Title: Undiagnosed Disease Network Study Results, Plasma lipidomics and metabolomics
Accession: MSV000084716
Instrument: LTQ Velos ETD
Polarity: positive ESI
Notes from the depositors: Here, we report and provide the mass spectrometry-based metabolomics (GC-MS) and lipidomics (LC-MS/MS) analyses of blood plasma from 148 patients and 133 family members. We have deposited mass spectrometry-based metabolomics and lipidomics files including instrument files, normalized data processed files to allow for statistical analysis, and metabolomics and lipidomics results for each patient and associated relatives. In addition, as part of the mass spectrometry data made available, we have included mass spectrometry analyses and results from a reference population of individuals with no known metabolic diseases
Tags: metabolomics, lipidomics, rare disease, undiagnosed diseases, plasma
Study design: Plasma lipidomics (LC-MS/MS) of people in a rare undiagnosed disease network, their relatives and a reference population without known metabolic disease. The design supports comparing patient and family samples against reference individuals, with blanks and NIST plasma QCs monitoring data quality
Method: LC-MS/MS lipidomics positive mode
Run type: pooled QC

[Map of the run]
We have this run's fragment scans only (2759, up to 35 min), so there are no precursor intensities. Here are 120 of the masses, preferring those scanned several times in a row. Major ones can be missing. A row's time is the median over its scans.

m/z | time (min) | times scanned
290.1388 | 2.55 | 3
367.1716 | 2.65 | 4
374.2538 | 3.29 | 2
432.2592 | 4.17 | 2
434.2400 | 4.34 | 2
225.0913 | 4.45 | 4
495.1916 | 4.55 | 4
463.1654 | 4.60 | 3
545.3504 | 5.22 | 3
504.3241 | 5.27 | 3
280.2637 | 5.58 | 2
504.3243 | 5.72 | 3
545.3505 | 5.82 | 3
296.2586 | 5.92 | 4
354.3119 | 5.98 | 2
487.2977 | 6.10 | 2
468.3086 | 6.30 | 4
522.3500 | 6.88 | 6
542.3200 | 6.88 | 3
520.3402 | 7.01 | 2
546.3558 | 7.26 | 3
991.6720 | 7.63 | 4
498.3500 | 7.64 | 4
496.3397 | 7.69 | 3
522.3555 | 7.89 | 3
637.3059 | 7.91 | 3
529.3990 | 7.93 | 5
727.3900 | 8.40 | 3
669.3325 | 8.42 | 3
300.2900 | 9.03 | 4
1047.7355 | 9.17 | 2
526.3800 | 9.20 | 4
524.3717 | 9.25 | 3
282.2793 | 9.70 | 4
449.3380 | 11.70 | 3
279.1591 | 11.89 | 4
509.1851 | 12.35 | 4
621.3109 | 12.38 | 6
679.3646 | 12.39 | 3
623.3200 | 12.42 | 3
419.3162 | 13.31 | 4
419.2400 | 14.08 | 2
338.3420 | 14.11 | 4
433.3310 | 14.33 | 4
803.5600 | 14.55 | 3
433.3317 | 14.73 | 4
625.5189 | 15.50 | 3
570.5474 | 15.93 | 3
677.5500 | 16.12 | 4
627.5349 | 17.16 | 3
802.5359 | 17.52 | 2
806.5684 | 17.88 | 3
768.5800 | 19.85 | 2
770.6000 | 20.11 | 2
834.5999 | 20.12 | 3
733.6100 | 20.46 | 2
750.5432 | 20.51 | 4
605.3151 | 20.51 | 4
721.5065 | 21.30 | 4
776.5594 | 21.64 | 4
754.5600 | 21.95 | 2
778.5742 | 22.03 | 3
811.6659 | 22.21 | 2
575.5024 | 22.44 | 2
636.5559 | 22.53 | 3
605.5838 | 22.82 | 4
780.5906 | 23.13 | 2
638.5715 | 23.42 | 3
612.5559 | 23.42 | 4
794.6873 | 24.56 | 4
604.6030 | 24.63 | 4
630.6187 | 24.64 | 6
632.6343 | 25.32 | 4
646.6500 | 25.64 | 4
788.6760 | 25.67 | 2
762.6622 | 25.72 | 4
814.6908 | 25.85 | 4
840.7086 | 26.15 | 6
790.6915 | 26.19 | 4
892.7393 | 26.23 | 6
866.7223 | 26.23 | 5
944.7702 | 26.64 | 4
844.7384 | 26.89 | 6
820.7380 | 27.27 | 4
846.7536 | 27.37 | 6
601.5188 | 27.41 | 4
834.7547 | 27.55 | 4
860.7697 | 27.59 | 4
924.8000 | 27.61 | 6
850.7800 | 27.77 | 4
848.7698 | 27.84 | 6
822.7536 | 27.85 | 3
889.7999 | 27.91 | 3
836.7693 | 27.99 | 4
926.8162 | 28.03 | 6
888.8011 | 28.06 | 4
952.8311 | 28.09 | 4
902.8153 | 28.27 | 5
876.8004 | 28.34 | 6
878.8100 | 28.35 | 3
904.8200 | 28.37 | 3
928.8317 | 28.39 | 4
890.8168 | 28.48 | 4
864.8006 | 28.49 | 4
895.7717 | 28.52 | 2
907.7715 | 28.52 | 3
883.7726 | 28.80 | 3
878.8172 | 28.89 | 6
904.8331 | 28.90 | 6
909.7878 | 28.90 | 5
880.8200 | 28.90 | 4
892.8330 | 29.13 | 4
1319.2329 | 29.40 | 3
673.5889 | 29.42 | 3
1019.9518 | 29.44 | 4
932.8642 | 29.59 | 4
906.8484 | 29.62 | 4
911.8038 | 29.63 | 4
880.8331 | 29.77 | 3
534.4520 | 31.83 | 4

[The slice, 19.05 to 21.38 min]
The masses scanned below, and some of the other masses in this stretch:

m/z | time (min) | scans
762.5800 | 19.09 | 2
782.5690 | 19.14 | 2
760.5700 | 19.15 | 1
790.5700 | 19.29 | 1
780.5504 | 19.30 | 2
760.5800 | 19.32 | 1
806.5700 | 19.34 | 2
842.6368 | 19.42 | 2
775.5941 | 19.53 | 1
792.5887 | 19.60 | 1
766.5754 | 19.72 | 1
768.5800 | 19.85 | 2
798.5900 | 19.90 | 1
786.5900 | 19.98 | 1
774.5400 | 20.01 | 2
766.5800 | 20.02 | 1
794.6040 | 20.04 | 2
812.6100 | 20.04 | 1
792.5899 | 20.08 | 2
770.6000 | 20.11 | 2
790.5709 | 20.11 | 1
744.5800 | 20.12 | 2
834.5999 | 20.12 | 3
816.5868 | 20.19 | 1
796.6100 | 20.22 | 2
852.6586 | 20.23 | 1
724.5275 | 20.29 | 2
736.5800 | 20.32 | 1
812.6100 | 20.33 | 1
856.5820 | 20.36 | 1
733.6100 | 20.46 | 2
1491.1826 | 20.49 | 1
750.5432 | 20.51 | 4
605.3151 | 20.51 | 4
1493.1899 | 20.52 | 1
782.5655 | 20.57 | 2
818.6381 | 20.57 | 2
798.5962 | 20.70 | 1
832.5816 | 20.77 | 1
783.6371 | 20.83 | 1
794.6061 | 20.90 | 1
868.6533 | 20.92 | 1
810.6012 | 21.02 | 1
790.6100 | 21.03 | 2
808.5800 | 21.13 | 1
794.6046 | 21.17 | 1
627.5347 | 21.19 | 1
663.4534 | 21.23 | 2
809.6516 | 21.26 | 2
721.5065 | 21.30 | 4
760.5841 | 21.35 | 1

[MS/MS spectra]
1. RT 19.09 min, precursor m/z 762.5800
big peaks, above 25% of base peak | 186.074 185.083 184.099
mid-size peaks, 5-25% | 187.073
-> Best ion formula, uncertain: C45H81NO6P+.

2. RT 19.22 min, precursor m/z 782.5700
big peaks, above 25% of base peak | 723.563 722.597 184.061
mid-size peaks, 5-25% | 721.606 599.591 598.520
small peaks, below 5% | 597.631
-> Best ion formula, uncertain: C44H81NO8P+.

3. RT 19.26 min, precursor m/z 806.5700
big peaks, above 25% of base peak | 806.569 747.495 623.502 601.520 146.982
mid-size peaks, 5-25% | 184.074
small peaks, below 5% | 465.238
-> Likely the lipid PC 36:3 (C44H82NO8P, [M+Na]+).
Annotated peaks: m/z 146.982 C2H5NaO4P+; m/z 601.520 C39H69O4+; m/z 747.495 C41H73NaO8P+; m/z 806.569 C44H82NNaO8P+ precursor

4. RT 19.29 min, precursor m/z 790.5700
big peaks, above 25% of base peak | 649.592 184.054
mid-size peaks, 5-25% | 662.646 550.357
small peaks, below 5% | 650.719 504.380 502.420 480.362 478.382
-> Best ion formula, uncertain: C46H81NO7P+. A better scan would help confirm this.

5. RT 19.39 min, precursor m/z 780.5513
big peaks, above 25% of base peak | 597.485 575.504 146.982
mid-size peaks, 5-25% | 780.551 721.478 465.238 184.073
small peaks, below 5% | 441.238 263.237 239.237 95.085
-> C42H80NNaO8P+; most likely C42H80NO8P as [M+Na]+. No structure assigned. Class: Glycerophospholipids.
Annotated peaks: m/z 146.982 C2H5NaO4P+; m/z 465.238 C23H39NaO6P+; m/z 721.478 C39H71NaO8P+; m/z 780.551 C42H80NNaO8P+ precursor

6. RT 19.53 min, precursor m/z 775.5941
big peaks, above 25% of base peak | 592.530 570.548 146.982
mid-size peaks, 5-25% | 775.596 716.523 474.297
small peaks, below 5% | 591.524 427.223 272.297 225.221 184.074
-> Best ion formula, uncertain: C42H84N2O8P+. Class: Glycerophospholipids. A better scan would help confirm this.
Annotated peaks: m/z 184.074 C5H15NO4P+; m/z 474.297 C24H45NO6P+; m/z 570.548 C35H72NO4+; m/z 592.530 C37H70NO4+; m/z 716.523 C39H75NO8P+; m/z 775.596 C42H84N2O8P+ precursor

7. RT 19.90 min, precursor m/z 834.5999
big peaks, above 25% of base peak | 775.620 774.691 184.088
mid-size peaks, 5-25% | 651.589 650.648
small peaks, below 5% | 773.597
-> Best ion formula, uncertain: C48H85NO8P+. A better scan would help confirm this. Some main peaks are unassigned, so the spectrum may be mixed.

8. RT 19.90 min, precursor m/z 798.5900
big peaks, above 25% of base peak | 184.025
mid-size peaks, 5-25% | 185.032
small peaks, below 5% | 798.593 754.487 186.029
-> Best ion formula, uncertain: C45H83NO8P+.

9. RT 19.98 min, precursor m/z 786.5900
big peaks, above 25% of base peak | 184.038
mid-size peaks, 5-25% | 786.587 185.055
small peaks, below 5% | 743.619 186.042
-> Best ion formula, uncertain: C44H83NO8P+. What was isolated is the M+2 isotope of that ion.

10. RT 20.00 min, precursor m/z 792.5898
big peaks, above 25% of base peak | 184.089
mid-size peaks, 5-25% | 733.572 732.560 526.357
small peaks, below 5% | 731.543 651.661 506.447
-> Best ion formula, uncertain: C46H83NO7P+.

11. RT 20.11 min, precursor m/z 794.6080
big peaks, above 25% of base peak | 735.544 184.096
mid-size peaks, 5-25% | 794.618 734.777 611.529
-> A weak lead: PC O-38:5, C46H84NO7P, [M+H]+. A better scan would help confirm this.
Annotated peaks: m/z 184.096 C9H14NO3+; m/z 611.529 C40H69NO3+•

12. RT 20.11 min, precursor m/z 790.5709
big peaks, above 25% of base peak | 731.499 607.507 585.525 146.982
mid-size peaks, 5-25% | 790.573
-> C44H82NNaO7P+; most likely C44H82NO7P as [M+Na]+. No structure assigned. Class: Glycerophospholipids.
Annotated peaks: m/z 146.982 C2H5NaO4P+; m/z 731.499 C41H73NaO7P+; m/z 790.573 C44H82NNaO7P+ precursor

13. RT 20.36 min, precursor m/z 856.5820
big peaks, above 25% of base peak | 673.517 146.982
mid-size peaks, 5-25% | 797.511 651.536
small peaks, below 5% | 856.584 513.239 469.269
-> A weak lead: PC 40:6, C48H84NO8P, [M+Na]+.
Annotated peaks: m/z 146.982 C2H5NaO4P+; m/z 651.536 C43H71O4+; m/z 797.511 C45H75NaO8P+; m/z 856.584 C48H84NNaO8P+ precursor

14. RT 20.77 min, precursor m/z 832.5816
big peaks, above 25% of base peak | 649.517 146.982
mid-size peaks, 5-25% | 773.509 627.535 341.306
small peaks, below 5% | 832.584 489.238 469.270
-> A weak lead: PC 38:4, C46H84NO8P, [M+Na]+.
Annotated peaks: m/z 146.982 C2H5NaO4P+; m/z 341.306 C21H41O3+; m/z 489.238 C25H39NaO6P+; m/z 773.509 C43H75NaO8P+; m/z 832.584 C46H84NNaO8P+ precursor

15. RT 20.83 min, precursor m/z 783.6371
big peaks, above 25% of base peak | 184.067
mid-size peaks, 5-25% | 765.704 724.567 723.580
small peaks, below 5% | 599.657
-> Best ion formula, uncertain: C45H88N2O6P+. Some main peaks are unassigned, so the spectrum may be mixed.

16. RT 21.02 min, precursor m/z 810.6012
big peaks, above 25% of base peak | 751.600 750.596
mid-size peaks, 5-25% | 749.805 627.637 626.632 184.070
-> Best ion formula, uncertain: C46H85NO8P+. A better scan would help confirm this.

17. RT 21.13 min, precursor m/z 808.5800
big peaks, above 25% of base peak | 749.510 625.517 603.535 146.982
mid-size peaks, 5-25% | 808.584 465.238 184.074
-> C44H84NNaO8P+; most likely C44H84NO8P as [M+Na]+. No structure assigned. Class: Glycerophospholipids.
Annotated peaks: m/z 146.982 C2H5NaO4P+; m/z 465.238 C23H39NaO6P+; m/z 749.510 C41H75NaO8P+; m/z 808.584 C44H84NNaO8P+ precursor

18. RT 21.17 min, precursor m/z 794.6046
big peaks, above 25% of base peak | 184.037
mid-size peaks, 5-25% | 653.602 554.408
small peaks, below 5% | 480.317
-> A weak lead: PC O-38:5, C46H84NO7P, [M+H]+.
Annotated peaks: m/z 184.037 C4H11NO5P+

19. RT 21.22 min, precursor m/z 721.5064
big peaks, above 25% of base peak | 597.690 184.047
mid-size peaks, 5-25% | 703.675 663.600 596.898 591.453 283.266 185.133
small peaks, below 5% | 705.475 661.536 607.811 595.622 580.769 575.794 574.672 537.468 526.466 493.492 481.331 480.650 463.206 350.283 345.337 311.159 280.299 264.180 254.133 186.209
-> Best ion formula, uncertain: C38H73O12+. A better scan would help confirm this.

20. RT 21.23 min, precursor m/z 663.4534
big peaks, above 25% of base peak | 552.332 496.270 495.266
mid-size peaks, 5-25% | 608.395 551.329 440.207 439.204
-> The ion is C42H64O4P+. A better scan would help confirm this.

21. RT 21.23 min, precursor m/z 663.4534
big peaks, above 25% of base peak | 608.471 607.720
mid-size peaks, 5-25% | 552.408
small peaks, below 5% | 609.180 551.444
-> The ion is C42H64O4P+. A better scan would help confirm this. Some main peaks are unassigned, so the spectrum may be mixed.

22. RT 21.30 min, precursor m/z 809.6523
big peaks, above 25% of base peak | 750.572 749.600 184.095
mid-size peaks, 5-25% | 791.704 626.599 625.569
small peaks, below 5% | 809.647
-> Best ion formula, uncertain: C47H90N2O6P+. A better scan would help confirm this.

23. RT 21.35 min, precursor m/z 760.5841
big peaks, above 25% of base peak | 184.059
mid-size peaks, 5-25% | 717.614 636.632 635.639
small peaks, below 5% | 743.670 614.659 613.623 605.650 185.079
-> Best ion formula, uncertain: C42H83NO8P+.

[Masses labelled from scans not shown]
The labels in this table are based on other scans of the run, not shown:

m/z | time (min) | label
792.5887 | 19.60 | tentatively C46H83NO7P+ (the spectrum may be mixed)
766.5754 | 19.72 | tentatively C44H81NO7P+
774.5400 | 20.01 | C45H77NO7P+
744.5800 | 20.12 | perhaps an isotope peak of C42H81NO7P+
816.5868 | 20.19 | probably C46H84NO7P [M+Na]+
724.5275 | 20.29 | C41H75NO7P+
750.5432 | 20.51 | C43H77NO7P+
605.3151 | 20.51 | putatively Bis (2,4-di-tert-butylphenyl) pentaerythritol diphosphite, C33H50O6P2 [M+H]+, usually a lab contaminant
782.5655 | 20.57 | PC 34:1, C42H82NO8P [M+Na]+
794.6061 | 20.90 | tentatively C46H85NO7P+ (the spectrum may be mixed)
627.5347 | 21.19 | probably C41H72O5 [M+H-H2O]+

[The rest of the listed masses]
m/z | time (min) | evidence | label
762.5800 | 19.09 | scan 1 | tentatively C45H81NO6P+
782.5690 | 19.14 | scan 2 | tentatively C44H81NO8P+
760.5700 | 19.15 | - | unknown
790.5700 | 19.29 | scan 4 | tentatively C46H81NO7P+
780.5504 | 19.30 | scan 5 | probably C42H80NO8P [M+Na]+
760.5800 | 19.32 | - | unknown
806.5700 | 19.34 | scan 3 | likely PC 36:3, C44H82NO8P [M+Na]+
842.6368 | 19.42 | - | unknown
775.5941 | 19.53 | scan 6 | tentatively C42H84N2O8P+
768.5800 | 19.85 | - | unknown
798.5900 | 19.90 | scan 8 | perhaps an isotope peak of C45H83NO8P+
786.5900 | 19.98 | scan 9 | perhaps an isotope peak of C44H83NO8P+
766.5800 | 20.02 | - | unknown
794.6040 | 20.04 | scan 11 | tentatively PC O-38:5, C46H84NO7P [M+H]+
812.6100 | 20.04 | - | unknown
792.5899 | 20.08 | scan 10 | tentatively C46H83NO7P+
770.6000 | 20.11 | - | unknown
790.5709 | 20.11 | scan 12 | probably C44H82NO7P [M+Na]+
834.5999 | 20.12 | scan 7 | tentatively C48H85NO8P+ (the spectrum may be mixed)
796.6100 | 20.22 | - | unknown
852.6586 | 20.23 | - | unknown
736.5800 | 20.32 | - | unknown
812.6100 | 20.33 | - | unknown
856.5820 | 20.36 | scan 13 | tentatively PC 40:6, C48H84NO8P [M+Na]+
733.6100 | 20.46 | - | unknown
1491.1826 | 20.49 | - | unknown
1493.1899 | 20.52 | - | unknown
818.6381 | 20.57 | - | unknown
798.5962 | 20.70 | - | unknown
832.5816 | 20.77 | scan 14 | tentatively PC 38:4, C46H84NO8P [M+Na]+
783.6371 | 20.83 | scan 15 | tentatively C45H88N2O6P+ (the spectrum may be mixed)
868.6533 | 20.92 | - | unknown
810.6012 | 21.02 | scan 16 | tentatively C46H85NO8P+
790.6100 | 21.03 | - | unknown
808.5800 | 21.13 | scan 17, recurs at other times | probably C44H84NO8P [M+Na]+ (perhaps background, or a peak's tail)
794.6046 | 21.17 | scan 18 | tentatively PC O-38:5, C46H84NO7P [M+H]+
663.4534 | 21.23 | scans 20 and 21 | probably C42H64O4P+
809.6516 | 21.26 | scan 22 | tentatively C47H90N2O6P+
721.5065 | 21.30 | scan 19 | tentatively C38H73O12+
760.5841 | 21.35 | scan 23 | tentatively C42H83NO8P+